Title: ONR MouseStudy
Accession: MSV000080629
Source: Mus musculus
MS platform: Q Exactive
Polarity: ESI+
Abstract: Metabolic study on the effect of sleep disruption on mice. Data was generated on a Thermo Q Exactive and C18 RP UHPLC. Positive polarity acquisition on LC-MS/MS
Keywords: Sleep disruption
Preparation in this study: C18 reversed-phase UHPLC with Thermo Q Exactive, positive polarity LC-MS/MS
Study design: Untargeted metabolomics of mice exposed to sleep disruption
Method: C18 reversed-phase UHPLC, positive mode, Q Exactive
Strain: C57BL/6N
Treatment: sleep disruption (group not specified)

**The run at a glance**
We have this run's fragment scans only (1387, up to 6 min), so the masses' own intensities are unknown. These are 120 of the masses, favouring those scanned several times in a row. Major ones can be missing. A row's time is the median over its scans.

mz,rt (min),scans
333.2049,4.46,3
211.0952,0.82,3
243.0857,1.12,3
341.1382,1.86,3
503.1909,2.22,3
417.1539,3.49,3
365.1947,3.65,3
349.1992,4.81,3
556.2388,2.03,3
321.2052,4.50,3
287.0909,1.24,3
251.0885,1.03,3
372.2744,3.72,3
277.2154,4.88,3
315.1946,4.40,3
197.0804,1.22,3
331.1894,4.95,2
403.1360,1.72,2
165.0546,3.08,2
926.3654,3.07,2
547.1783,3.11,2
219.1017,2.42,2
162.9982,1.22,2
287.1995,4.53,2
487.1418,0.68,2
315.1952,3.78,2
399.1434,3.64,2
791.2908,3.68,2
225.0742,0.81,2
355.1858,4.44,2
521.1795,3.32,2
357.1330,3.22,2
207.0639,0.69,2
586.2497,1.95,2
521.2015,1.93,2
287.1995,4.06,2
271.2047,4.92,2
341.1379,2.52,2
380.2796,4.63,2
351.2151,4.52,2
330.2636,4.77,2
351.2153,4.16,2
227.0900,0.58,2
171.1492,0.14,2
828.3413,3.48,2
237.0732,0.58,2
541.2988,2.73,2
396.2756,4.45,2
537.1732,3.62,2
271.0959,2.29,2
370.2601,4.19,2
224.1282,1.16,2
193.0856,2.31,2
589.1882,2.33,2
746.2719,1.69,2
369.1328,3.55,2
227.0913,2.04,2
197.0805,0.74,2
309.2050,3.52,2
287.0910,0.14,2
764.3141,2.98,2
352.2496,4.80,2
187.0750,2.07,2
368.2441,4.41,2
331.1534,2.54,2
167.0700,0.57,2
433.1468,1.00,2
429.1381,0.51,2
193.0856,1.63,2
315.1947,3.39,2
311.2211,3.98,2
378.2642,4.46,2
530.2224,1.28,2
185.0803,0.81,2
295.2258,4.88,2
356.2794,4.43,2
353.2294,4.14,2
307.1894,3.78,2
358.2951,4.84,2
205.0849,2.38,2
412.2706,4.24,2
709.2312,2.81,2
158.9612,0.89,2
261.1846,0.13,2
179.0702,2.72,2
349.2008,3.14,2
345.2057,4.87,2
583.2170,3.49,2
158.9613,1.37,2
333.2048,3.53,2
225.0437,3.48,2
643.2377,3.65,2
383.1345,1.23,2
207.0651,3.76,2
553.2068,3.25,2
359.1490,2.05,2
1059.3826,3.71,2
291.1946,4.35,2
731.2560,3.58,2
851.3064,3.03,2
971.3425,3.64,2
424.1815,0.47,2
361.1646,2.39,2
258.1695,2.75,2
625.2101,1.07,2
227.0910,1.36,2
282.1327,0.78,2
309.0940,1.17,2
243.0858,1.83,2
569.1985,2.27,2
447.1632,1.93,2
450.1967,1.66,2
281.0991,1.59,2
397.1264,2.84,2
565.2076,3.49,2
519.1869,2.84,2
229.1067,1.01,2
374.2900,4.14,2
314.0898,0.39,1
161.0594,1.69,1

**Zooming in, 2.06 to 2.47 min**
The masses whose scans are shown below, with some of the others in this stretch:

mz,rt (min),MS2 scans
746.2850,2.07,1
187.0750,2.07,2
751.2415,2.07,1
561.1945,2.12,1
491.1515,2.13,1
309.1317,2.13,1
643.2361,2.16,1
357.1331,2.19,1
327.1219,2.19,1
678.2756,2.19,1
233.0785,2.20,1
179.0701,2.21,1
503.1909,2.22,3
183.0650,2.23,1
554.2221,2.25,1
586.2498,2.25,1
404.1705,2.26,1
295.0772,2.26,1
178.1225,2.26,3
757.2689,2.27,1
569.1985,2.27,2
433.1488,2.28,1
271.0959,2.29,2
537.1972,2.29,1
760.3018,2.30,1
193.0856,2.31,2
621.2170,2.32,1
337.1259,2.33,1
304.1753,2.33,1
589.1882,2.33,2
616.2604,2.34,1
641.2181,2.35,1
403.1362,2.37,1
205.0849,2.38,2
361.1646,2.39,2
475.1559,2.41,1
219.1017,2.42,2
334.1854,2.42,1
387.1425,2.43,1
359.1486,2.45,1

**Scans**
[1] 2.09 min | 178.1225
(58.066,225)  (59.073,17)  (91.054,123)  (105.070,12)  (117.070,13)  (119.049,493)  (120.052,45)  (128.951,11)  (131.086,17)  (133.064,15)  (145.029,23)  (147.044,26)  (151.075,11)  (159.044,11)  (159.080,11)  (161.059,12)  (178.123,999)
The ion is C11H16NO+.
Assigned peaks:
  58.066 C3H8N+
  91.054 C7H7+ loss of C4H9NO
  119.049 C8H7O+ loss of C3H9N
  178.123 C11H16NO+ precursor
Ranked candidates for C11H16NO [M]+:
  (3-formylphenyl)methyl-trimethylazanium, C[N+](C)(C)Cc1cccc(C=O)c1 0.34
  (2-formylphenyl)methyl-trimethylazanium, C[N+](C)(C)Cc1ccccc1C=O 0.27
  trimethyl(phenacyl)azanium, C[N+](C)(C)CC(=O)c1ccccc1 0.16
  (4-formylphenyl)methyl-trimethylazanium, C[N+](C)(C)Cc1ccc(C=O)cc1 0.04
  something else 0.19

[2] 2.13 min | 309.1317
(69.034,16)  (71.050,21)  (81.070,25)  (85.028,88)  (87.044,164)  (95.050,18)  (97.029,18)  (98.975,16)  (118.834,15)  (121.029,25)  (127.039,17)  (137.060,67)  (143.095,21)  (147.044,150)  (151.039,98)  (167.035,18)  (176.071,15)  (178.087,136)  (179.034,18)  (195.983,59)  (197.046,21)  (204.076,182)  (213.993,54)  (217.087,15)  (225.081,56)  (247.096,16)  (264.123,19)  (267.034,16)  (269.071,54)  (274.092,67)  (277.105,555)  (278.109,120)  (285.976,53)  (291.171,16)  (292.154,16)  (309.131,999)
Ion formula probably C14H22NaO6+.
Assigned peaks:
  81.070 C6H9+
  85.028 C4H5O2+
  87.044 C4H7O2+
  121.029 C7H5O2+
  147.044 C9H7O2+
  151.039 C8H7O3+
  204.076 C10H13NaO3+•
  277.105 C13H18NaO5+ loss of CH4O
  309.131 C14H22NaO6+ precursor

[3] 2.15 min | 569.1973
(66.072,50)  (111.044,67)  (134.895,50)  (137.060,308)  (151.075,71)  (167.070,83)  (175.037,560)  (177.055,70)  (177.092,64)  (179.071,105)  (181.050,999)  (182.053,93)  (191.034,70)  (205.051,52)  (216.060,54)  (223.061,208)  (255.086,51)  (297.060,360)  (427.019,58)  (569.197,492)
Candidate ion formulas, none certain: C28H34NaO11+, score 0.31.

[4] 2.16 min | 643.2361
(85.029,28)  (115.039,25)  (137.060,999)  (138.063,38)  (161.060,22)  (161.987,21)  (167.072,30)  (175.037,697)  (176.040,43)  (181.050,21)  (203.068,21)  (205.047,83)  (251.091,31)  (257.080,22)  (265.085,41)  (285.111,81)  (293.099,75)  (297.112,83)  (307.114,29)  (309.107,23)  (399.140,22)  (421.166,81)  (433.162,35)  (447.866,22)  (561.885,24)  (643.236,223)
Ion C31H40NaO13+, likely [M+Na]+ of C31H40O13; structure open. This scan alone may not settle the call.
Assigned peaks:
  175.037 C8H8NaO3+
  205.047 C9H10NaO4+
  265.085 C17H13O3+
  285.111 C17H17O4+
  293.099 C13H18NaO6+
  297.112 C18H17O4+
  643.236 C31H40NaO13+ precursor

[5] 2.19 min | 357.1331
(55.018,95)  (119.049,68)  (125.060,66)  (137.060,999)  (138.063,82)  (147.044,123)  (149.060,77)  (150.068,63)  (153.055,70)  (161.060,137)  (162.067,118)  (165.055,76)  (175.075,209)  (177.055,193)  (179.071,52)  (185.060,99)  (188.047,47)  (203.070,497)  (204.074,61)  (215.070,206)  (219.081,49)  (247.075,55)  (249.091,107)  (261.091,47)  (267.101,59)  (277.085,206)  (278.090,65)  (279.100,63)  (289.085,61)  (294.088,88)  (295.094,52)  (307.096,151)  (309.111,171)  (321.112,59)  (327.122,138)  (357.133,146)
The ion is C20H21O6+.
Assigned peaks:
  55.018 C3H3O+
  119.049 C8H7O+
  125.060 C7H9O2+
  147.044 C9H7O2+
  149.060 C9H9O2+
  153.055 C8H9O3+
  161.060 C10H9O2+
  162.067 C10H10O2+•
  165.055 C9H9O3+
  175.075 C11H11O2+
  177.055 C10H9O3+
  179.071 C10H11O3+
  185.060 C12H9O2+
  203.070 C12H11O3+
  215.070 C13H11O3+
  219.081 C16H11O+
  247.075 C17H11O2+
  249.091 C17H13O2+
  261.091 C18H13O2+
  267.101 C17H15O3+ loss of C3H6O3
  277.085 C18H13O3+
  279.100 C18H15O3+ loss of C2H6O3
  289.085 C19H13O3+
  307.096 C19H15O4+
  309.111 C19H17O4+ loss of CH4O2
  321.112 C20H17O4+ loss of 2 H2O
  327.122 C19H19O5+ loss of CH2O
  357.133 C20H21O6+ precursor
Ranked candidates:
  Balanophonin, COc1cc(C2Oc3c(OC)cc(C=CC=O)cc3C2CO)ccc1O as [M+H]+ 0.17
  Erythro-Guaiacylglycerol-beta-coniferyl aldehyde ether, COc1cc(C(O)C(CO)Oc2ccc(C=CC=O)cc2OC)ccc1O as [M+H-H2O]+ 0.04
  Pluviatilol, COc1cc(C2OCC3C(c4ccc5c(c4)OCO5)OCC23)ccc1O as [M+H]+ 0.03
  something else 0.76

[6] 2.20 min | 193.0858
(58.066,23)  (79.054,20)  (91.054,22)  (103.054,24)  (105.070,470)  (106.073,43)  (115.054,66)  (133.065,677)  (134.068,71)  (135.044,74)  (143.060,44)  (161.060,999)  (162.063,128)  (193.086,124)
The ion is C11H13O3+. Class: Phenols.
Assigned peaks:
  105.070 C8H9+ loss of C3H4O3
  115.054 C9H7+ loss of C2H6O3
  133.065 C9H9O+ loss of C2H4O2
  135.044 C8H7O2+ loss of C3H6O
  161.060 C10H9O2+ loss of CH4O
  193.086 C11H13O3+ precursor

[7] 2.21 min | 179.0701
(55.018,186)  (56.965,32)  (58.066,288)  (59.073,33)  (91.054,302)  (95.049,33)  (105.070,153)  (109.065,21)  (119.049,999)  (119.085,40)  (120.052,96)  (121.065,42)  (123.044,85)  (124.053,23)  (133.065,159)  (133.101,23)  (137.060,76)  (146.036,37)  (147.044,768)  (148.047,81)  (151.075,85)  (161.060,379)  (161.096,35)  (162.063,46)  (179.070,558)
C10H10O3, seen as [M+H]+. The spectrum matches Coniferyl aldehyde, c1c(C=CC=O)ccc(O)c1OC (MSI level 2).
Assigned peaks:
  55.018 C3H3O+
  91.054 C7H7+ benzyl/tropylium
  95.049 C6H7O+ loss of C4H4O2
  105.070 C8H9+ loss of C2H2O3
  109.065 C7H9O+ loss of C3H2O2
  119.049 C8H7O+ loss of C2H4O2
  121.065 C8H9O+ loss of C2H2O2
  123.044 C7H7O2+ from *c1ccc(O)c(OC)c1
  133.065 C9H9O+ loss of CH2O2
  147.044 C9H7O2+ coumaroyl acylium
  151.075 C9H11O2+ loss of CO
  161.060 C10H9O2+ loss of H2O
  179.070 C10H11O3+ precursor

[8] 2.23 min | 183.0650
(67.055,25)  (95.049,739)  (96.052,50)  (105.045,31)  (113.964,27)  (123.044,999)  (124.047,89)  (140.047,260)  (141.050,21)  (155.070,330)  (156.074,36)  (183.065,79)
Level 2: Syringaldehyde | C9H10O4 | [M+H]+ | COc1cc(C=O)cc(OC)c1O.
Assigned peaks:
  67.055 C5H7+
  95.049 C6H7O+ loss of C3H4O3
  123.044 C7H7O2+ loss of C2H4O2
  140.047 C7H8O3+•
  155.070 C8H11O3+ loss of CO
  183.065 C9H11O4+ precursor

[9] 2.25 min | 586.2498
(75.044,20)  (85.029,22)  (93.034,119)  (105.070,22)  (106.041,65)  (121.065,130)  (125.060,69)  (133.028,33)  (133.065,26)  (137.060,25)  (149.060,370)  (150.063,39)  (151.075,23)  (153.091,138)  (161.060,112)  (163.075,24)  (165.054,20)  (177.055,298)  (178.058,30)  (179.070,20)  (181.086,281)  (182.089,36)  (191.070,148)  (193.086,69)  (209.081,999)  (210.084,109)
Tentatively Citrusin B, COc1cc(C(O)C(CO)Oc2c(OC)cc(C=CCO)cc2OC)ccc1OC1OC(CO)C(O)C(O)C1O or a related isomer (C27H36O13, [M+NH4]+).
Assigned peaks:
  93.034 C6H5O+
  121.065 C8H9O+
  125.060 C7H9O2+
  149.060 C9H9O2+
  153.091 C9H13O2+
  161.060 C10H9O2+
  177.055 C10H9O3+
  181.086 C10H13O3+
  191.070 C11H11O3+
  193.086 C11H13O3+
  209.081 C11H13O4+
Ranked candidates for C27H36O13 [M+NH4]+:
  Citrusin B, COc1cc(C(O)C(CO)Oc2c(OC)cc(C=CCO)cc2OC)ccc1OC1OC(CO)C(O)C(O)C1O 0.30
  Guaiacylglycerol beta-sinapyl ether 7-O-glucoside, COc1cc(C(OC2OC(CO)C(O)C(O)C2O)C(CO)Oc2c(OC)cc(C=CCO)cc2OC)ccc1O 0.11
  COc1cc(C(O)C(CO)Oc2c(OC)cc(C=CCOC3OC(CO)C(O)C(O)C3O)cc2OC)ccc1O 0.03
  something else 0.56

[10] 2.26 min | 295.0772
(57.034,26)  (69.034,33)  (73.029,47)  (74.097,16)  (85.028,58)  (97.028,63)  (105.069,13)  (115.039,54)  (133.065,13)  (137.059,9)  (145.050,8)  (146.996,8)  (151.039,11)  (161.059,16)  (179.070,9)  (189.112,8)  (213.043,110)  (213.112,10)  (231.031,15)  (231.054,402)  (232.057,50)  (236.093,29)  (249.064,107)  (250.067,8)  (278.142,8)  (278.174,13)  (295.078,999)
Fragments with one fitting formula: 115.039 C5H7O3+, 85.028 C4H5O2+, 73.029 C3H5O2+, 69.034 C4H5O+, 57.034 C3H5O+.

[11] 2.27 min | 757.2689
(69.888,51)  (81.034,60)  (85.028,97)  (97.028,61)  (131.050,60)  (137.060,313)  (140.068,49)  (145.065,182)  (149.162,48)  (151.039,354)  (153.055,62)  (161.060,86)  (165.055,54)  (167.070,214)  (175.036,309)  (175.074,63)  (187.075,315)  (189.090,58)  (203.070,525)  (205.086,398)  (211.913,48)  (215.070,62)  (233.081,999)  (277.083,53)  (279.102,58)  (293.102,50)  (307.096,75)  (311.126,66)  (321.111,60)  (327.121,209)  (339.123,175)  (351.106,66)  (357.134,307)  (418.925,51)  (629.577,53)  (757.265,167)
Candidate ion formulas, none certain: C38H45O16+, score 0.68; C31H50O19P+, score 0.10. Top candidate: [M+H]+ of C38H44O16. Under C38H45O16+: assigned ions: 357.134 C20H21O6+, 351.106 C17H19O8+, 339.123 C20H19O5+, 327.121 C19H19O5+, 321.111 C20H17O4+, 311.126 C19H19O4+, 307.096 C19H15O4+, 293.102 C15H17O6+, 279.102 C18H15O3+, 233.081 C13H13O4+, 215.070 C13H11O3+, 205.086 C12H13O3+, 203.070 C12H11O3+, 189.090 C12H13O2+, 187.075 C12H11O2+, 175.074 C11H11O2+, 167.070 C9H11O3+, 165.055 C9H9O3+, 161.060 C10H9O2+, 153.055 C8H9O3+, 151.039 C8H7O3+, 145.065 C10H9O+, 131.050 C9H7O+, 97.028 C5H5O2+, 85.028 C4H5O2+, 81.034 C5H5O+.

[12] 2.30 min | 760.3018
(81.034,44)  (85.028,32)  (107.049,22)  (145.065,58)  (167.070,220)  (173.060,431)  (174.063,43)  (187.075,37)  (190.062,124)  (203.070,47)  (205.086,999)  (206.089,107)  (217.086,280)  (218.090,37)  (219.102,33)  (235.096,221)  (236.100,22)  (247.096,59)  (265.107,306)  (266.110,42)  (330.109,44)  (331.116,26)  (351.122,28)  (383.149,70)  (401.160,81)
[M+NH4]+, C34H46O18, COc1cc(C2OCC3C(c4cc(OC)c(OC5OC(CO)C(O)C(O)C5O)c(OC)c4)OCC23)cc(OC)c1OC1OC(CO)C(O)C(O)C1O, Eleutheroside E [level 2] No standard was run, so an isomer is possible.
Assigned peaks:
  81.034 C5H5O+
  85.028 C4H5O2+
  107.049 C7H7O+
  145.065 C10H9O+
  167.070 C9H11O3+
  173.060 C11H9O2+
  187.075 C12H11O2+
  190.062 C11H10O3+•
  203.070 C12H11O3+
  205.086 C12H13O3+
  217.086 C13H13O3+
  219.102 C13H15O3+
  235.096 C13H15O4+
  247.096 C14H15O4+
  265.107 C14H17O5+
  331.116 C18H19O6+
  351.122 C21H19O5+
  383.149 C22H23O6+
  401.160 C22H25O7+

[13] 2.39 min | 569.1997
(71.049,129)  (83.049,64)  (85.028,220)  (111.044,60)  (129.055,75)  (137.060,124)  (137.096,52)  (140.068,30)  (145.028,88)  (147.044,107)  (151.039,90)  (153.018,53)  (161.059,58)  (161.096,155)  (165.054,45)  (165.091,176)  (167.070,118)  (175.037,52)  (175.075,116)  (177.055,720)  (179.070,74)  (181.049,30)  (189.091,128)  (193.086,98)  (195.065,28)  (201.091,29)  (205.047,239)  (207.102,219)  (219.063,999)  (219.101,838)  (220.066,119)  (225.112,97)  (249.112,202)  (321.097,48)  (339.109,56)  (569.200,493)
Ion C28H34NaO11+, likely [M+Na]+ of C28H34O11; structure open. This scan alone may not settle the call.
Assigned peaks:
  71.049 C4H7O+
  83.049 C5H7O+
  85.028 C4H5O2+
  111.044 C6H7O2+
  129.055 C6H9O3+
  137.096 C9H13O+
  145.028 C9H5O2+
  147.044 C9H7O2+
  151.039 C8H7O3+
  153.018 C7H5O4+
  161.059 C10H9O2+
  161.096 C11H13O+
  165.054 C9H9O3+
  165.091 C10H13O2+
  167.070 C9H11O3+
  175.037 C8H8NaO3+
  175.075 C11H11O2+
  177.055 C10H9O3+
  179.070 C10H11O3+
  189.091 C12H13O2+
  193.086 C11H13O3+
  205.047 C9H10NaO4+
  207.102 C12H15O3+
  219.063 C10H12NaO4+
  219.101 C13H15O3+
  225.112 C12H17O4+
  249.112 C14H17O4+
  321.097 C16H17O7+
  339.109 C16H19O8+
  569.200 C28H34NaO11+ precursor

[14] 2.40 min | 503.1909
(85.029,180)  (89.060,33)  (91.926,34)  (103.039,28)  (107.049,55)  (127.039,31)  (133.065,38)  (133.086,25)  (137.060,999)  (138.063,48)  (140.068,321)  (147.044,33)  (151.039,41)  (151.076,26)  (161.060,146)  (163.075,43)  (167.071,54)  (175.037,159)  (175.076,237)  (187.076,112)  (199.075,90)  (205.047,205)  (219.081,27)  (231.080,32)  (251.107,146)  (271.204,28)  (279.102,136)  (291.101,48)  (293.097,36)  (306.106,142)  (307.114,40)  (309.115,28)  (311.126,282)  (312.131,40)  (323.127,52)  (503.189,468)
Likely Dehydrodiconiferyl alcohol 4-O-beta-D-glucopyranoside, COc1cc(C2Oc3c(OC)cc(C=CCO)cc3C2CO)ccc1OC1OC(CO)C(O)C(O)C1O or a close isomer (C26H32O11, [M+H-H2O]+).
Assigned peaks:
  85.029 C4H5O2+
  107.049 C7H7O+
  151.039 C8H7O3+
  161.060 C10H9O2+
  163.075 C10H11O2+
  167.071 C9H11O3+
  175.076 C11H11O2+
  187.076 C12H11O2+
  199.075 C13H11O2+
  251.107 C17H15O2+
  279.102 C18H15O3+
  291.101 C19H15O3+
  311.126 C19H19O4+
  323.127 C20H19O4+
  503.189 C26H31O10+ precursor
Ranked candidates for C26H32O11 [M+H-H2O]+:
  Dehydrodiconiferyl alcohol 4-O-beta-D-glucopyranoside, COc1cc(C2Oc3c(OC)cc(C=CCO)cc3C2CO)ccc1OC1OC(CO)C(O)C(O)C1O 0.25
  something else 0.75

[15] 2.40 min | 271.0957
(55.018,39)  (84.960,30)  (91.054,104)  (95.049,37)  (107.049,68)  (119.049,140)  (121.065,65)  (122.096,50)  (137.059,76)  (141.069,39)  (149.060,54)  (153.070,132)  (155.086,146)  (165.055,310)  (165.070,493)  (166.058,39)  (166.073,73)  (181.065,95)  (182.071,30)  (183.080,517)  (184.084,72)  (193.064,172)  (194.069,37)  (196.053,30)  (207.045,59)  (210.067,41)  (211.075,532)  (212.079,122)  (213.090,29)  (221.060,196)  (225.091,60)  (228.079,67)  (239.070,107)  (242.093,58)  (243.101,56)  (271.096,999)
Tentatively COc1cc(C=Cc2ccc(O)c(C=O)c2)ccc1O or a related isomer (C16H14O4, [M+H]+). Class: Stilbenes.
Assigned peaks:
  55.018 C3H3O+
  91.054 C7H7+
  95.049 C6H7O+
  107.049 C7H7O+
  119.049 C8H7O+
  121.065 C8H9O+
  141.069 C11H9+
  149.060 C9H9O2+
  153.070 C12H9+
  155.086 C12H11+
  165.055 C9H9O3+
  165.070 C13H9+
  181.065 C13H9O+ loss of C3H6O3
  183.080 C13H11O+ loss of C3H4O3
  193.064 C14H9O+ loss of C2H6O3
  211.075 C14H11O2+ loss of C2H4O2
  213.090 C14H13O2+ loss of C2H2O2
  221.060 C15H9O2+
  225.091 C15H13O2+ loss of CH2O2
  228.079 C14H12O3+•
  239.070 C15H11O3+ loss of CH4O
  242.093 C15H14O3+•
  243.101 C15H15O3+ loss of CO
  271.096 C16H15O4+ precursor
Ranked candidates for C16H14O4 [M+H]+:
  COc1cc(C=Cc2ccc(O)c(C=O)c2)ccc1O 0.12
  COc1cc(C=Cc2ccc(O)cc2)cc(C=O)c1O (in silico) 0.05
  something else 0.83

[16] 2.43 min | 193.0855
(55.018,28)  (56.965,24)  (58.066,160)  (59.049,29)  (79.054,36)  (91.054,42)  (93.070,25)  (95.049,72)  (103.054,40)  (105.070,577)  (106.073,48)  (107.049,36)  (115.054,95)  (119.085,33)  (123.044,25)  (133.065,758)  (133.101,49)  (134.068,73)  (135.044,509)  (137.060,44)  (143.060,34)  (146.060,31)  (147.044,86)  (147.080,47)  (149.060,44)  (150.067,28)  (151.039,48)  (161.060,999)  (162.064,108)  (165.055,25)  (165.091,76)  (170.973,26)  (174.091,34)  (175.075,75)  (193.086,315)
The ion is C11H13O3+.
Assigned peaks:
  91.054 C7H7+
  95.049 C6H7O+ loss of C5H6O2
  103.054 C8H7+ loss of C3H6O3
  105.070 C8H9+ loss of C3H4O3
  115.054 C9H7+ loss of C2H6O3
  133.065 C9H9O+ loss of C2H4O2
  135.044 C8H7O2+ loss of C3H6O
  147.044 C9H7O2+ loss of C2H6O
  147.080 C10H11O+ loss of CH2O2
  149.060 C9H9O2+ loss of C2H4O
  151.039 C8H7O3+ loss of C3H6
  161.060 C10H9O2+ loss of CH4O
  165.091 C10H13O2+ loss of CO
  175.075 C11H11O2+ loss of H2O
  193.086 C11H13O3+ precursor

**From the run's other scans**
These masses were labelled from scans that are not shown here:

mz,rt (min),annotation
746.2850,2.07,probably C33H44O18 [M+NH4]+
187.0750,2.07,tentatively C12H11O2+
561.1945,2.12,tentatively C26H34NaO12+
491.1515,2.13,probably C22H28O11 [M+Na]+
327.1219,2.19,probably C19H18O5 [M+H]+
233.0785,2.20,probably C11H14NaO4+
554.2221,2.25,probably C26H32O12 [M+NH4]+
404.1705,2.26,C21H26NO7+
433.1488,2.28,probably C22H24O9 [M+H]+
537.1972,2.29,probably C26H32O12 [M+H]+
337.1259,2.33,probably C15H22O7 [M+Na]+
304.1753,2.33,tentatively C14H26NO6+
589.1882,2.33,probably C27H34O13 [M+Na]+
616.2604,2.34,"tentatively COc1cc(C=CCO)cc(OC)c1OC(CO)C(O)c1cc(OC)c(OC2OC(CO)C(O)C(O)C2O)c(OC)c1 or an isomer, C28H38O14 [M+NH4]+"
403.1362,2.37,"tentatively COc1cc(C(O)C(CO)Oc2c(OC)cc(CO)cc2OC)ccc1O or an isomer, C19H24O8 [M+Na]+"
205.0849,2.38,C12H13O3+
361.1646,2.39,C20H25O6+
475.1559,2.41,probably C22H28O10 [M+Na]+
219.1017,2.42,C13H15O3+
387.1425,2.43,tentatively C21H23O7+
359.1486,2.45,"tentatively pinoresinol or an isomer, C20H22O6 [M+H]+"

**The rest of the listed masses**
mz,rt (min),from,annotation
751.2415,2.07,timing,probably [M+Na]+ of the molecule that gives 746.2850 (C33H44O18)
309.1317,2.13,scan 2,tentatively C14H22NaO6+
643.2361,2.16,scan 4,probably C31H40O13 [M+Na]+
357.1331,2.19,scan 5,C20H21O6+
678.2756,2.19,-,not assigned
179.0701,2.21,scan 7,"putatively Coniferyl aldehyde, C10H10O3 [M+H]+"
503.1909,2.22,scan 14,"likely Dehydrodiconiferyl alcohol 4-O-beta-D-glucopyranoside or an isomer, C26H32O11 [M+H-H2O]+"
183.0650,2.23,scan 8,"putatively Syringaldehyde, C9H10O4 [M+H]+"
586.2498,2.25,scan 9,"tentatively Citrusin B or an isomer, C27H36O13 [M+NH4]+"
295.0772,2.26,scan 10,not assigned
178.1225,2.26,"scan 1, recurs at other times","C11H16NO+ (perhaps background, or a peak's tail)"
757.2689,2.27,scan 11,not assigned
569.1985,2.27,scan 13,probably C28H34O11 [M+Na]+
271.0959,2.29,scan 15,"tentatively COc1cc(C=Cc2ccc(O)c(C=O)c2)ccc1O or an isomer, C16H14O4 [M+H]+"
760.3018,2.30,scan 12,"putatively Eleutheroside E or an isomer, C34H46O18 [M+NH4]+"
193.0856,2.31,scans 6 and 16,C11H13O3+
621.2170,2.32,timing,probably [M+Na]+ of the molecule that gives 616.2604 (C28H38O14)
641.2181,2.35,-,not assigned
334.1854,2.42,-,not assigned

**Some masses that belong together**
- At 2.07 min, 2 masses probably come from one molecule, C33H44O18: 746.2850 [M+NH4]+ and 751.2415 [M+Na]+.
- At 2.34 min, 2 masses probably come from one molecule, tentatively COc1cc(C=CCO)cc(OC)c1OC(CO)C(O)c1cc(OC)c(OC2OC(CO)C(O)C(O)C2O)c(OC)c1 or an isomer (C28H38O14): 616.2604 [M+NH4]+ and 621.2170 [M+Na]+.